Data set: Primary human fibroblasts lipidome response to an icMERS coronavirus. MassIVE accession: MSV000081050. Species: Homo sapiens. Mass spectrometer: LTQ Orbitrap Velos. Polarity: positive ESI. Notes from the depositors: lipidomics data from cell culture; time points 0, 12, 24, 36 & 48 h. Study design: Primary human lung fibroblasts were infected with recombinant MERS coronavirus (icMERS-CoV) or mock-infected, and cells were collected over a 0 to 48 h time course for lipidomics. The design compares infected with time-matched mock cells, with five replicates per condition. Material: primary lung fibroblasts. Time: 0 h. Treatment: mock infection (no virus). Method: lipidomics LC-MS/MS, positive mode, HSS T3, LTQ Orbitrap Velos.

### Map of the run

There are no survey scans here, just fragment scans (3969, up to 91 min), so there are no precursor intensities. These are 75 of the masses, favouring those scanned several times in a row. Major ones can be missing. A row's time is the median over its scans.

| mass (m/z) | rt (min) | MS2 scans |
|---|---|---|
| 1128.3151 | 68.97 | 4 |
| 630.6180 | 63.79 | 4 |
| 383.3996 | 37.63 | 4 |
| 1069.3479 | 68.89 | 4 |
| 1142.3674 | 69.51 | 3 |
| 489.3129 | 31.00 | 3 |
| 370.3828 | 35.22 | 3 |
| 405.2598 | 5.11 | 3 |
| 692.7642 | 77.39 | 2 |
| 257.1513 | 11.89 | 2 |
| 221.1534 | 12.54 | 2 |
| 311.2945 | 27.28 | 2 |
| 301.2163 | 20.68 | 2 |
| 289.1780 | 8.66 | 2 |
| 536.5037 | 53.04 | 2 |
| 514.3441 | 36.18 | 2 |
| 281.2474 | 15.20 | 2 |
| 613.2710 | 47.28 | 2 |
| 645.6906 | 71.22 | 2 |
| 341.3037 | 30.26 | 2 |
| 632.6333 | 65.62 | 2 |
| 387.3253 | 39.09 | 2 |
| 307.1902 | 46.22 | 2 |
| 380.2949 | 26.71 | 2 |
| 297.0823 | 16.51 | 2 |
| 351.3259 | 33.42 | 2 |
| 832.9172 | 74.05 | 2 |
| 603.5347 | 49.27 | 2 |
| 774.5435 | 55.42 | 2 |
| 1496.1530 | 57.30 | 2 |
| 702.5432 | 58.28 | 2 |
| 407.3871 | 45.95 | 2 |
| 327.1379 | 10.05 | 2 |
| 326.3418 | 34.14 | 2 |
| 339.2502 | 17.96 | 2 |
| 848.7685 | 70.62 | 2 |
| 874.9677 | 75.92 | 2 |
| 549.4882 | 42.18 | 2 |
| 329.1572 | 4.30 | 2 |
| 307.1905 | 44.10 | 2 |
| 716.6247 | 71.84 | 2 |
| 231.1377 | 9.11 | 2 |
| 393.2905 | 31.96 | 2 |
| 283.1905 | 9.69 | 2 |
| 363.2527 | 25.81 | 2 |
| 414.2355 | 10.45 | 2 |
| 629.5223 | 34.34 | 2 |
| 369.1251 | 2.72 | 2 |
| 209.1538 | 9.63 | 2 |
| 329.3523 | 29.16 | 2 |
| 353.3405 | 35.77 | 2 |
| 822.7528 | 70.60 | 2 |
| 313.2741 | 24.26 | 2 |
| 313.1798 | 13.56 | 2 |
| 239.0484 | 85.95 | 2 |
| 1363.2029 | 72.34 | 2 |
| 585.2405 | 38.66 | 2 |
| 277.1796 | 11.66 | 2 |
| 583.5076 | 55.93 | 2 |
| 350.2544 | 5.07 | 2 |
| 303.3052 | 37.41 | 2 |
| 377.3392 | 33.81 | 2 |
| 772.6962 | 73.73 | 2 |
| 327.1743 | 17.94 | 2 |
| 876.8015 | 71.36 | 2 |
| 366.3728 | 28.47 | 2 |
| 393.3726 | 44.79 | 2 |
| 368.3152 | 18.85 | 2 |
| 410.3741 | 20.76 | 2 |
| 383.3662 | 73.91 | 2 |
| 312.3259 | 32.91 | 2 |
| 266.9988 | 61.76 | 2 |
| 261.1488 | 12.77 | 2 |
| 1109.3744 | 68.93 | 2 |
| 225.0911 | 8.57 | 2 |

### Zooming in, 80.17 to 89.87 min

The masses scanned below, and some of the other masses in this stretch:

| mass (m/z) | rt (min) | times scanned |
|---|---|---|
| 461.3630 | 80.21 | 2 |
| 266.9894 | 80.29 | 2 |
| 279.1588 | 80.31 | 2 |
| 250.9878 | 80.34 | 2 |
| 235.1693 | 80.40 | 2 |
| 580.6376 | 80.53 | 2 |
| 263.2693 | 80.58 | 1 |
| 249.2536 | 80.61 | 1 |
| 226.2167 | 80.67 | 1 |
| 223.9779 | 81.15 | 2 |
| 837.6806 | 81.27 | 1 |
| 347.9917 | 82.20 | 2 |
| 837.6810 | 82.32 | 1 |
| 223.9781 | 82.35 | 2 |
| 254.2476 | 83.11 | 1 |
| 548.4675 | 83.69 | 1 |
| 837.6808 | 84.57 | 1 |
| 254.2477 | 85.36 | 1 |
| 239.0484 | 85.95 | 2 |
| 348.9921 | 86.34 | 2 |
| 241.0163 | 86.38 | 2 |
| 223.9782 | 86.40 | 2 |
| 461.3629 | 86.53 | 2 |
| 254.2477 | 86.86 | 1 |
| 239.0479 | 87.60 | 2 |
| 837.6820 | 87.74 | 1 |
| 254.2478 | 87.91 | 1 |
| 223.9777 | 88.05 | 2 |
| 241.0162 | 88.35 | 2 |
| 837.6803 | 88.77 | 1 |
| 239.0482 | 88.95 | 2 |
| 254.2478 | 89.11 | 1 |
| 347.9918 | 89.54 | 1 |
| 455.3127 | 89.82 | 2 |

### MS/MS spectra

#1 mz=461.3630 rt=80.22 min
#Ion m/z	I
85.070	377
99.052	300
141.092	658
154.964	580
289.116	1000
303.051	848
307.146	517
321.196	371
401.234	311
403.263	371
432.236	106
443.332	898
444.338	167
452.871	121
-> The ion is C29H49O4+. This scan alone may not settle the call. Much of the strong signal is not assigned to this ion.

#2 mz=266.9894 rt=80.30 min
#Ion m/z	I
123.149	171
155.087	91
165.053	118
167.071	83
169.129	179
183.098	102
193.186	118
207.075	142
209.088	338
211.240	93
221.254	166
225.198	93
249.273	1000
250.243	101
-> Likely inorganic or metal-containing ion. This scan alone may not settle the call.

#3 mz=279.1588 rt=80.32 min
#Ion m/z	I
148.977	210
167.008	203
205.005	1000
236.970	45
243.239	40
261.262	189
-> The ion is C16H23O4+. This scan alone may not settle the call. Much of the strong signal is not assigned to this ion.

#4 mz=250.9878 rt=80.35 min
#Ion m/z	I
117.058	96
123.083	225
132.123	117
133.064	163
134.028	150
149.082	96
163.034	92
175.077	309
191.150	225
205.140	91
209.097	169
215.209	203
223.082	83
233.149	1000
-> Likely inorganic or metal-containing ion. This scan alone may not settle the call.

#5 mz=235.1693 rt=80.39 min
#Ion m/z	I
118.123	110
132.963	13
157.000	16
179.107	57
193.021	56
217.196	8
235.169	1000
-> Ion formula probably C15H23O2+. This spectrum alone may not be enough to confirm it.

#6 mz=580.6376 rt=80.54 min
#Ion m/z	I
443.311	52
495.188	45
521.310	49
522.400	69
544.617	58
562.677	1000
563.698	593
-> Likely inorganic or metal-containing ion.

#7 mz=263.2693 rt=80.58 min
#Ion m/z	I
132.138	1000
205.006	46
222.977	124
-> Ion formula probably C14H35N2O2+.
Fragment ions:
132.138 = C7H18NO+

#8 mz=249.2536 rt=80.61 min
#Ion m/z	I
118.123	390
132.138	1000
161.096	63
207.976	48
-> By mass alone: 132.138 C7H18NO+, 118.123 C6H16NO+.

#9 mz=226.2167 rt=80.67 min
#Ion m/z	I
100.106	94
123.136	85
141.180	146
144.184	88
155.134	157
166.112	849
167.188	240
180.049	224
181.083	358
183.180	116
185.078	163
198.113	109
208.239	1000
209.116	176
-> Ion formula probably C14H28NO+. This scan alone may not settle the call. Much of the strong signal is not assigned to this ion.

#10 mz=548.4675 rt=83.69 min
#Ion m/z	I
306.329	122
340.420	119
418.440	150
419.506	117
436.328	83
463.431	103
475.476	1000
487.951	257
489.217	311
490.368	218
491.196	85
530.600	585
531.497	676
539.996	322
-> Ion formula probably C34H62NO4+.

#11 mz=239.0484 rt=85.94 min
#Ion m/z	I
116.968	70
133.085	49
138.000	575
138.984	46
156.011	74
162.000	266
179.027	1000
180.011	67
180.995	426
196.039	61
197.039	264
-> Mass differences fit C2H4O2 to 179.027. Formula candidates: C10H11N2O3S+, score 0.63. The first would be C10H10N2O3S as [M+H]+. Under C10H11N2O3S+: assigned ions: 180.995 C8H5O3S+, 180.011 C8H6NO2S+, 179.027 C8H7N2OS+, 156.011 C6H6NO2S+, 138.000 C6H4NOS+.

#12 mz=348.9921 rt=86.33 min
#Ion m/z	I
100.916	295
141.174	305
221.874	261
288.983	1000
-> Likely inorganic or metal-containing ion.

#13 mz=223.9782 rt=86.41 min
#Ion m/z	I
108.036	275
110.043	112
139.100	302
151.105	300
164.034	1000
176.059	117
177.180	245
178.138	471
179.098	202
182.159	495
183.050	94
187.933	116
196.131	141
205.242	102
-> Likely inorganic or metal-containing ion. This scan alone may not settle the call.

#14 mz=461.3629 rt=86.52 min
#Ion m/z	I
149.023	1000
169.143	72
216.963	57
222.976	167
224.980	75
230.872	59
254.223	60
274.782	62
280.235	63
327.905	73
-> Ion formula probably C29H49O4+.
Structure candidates for C29H48O4 [M+H]+, most likely first:
1-O-decyl 2-O-undecyl benzene-1,2-dicarboxylate, CCCCCCCCCCCOC(=O)c1ccccc1C(=O)OCCCCCCCCCC (0.27)
1-O-decyl 2-O-(9-methyldecyl) benzene-1,2-dicarboxylate, CCCCCCCCCCOC(=O)c1ccccc1C(=O)OCCCCCCCCC(C)C (0.06)
2-O-(8-methylnonyl) 1-O-undecyl benzene-1,2-dicarboxylate, CCCCCCCCCCCOC(=O)c1ccccc1C(=O)OCCCCCCCC(C)C (0.03)
not listed (0.64)
Fragment ions:
149.023 = C8H5O3+

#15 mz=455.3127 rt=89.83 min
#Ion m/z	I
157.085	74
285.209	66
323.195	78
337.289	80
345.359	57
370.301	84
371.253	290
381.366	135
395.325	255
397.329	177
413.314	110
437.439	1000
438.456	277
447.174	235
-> Ion formula probably C27H44NaO4+. Another ion of the same compound would help confirm this.

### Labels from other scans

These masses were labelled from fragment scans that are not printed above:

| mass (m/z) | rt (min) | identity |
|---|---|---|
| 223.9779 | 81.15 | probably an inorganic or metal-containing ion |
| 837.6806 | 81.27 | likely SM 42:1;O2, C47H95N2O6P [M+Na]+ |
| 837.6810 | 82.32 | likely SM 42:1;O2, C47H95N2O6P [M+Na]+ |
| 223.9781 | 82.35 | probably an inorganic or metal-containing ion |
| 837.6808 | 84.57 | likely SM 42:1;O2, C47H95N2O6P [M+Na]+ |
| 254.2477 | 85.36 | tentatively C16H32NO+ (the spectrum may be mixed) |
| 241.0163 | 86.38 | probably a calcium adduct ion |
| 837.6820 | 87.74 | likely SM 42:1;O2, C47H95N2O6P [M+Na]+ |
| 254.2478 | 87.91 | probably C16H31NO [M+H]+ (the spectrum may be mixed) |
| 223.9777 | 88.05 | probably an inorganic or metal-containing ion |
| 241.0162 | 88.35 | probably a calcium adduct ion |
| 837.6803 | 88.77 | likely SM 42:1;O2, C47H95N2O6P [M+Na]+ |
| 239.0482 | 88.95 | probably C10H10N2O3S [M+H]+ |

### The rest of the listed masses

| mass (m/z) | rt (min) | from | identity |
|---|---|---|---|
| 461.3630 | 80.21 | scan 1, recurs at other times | probably C29H49O4+ (the spectrum may be mixed) (perhaps background, or a peak's tail) |
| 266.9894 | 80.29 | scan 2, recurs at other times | probably an inorganic or metal-containing ion (perhaps background, or a peak's tail) |
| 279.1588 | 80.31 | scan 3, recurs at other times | probably C16H23O4+ (the spectrum may be mixed) (perhaps background, or a peak's tail) |
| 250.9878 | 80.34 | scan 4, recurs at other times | probably an inorganic or metal-containing ion (perhaps background, or a peak's tail) |
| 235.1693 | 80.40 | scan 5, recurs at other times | tentatively C15H23O2+ (perhaps background, or a peak's tail) |
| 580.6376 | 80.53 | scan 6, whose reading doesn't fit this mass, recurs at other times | unlabelled (perhaps background, or a peak's tail) |
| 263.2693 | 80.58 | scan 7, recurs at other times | tentatively C14H35N2O2+ (perhaps background, or a peak's tail) |
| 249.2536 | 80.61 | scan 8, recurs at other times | unlabelled (perhaps background, or a peak's tail) |
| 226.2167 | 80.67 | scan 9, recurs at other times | tentatively C14H28NO+ (the spectrum may be mixed) (perhaps background, or a peak's tail) |
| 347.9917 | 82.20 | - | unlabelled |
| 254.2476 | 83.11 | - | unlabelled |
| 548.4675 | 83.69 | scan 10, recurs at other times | tentatively C34H62NO4+ (perhaps background, or a peak's tail) |
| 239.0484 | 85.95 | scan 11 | unlabelled |
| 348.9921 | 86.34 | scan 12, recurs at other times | probably an inorganic or metal-containing ion (perhaps background, or a peak's tail) |
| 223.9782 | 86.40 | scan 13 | probably an inorganic or metal-containing ion |
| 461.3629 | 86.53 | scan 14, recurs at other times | tentatively C29H49O4+ (perhaps background, or a peak's tail) |
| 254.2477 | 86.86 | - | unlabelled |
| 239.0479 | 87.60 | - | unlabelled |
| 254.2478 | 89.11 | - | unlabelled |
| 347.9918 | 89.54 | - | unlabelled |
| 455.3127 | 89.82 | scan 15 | tentatively C27H44NaO4+ |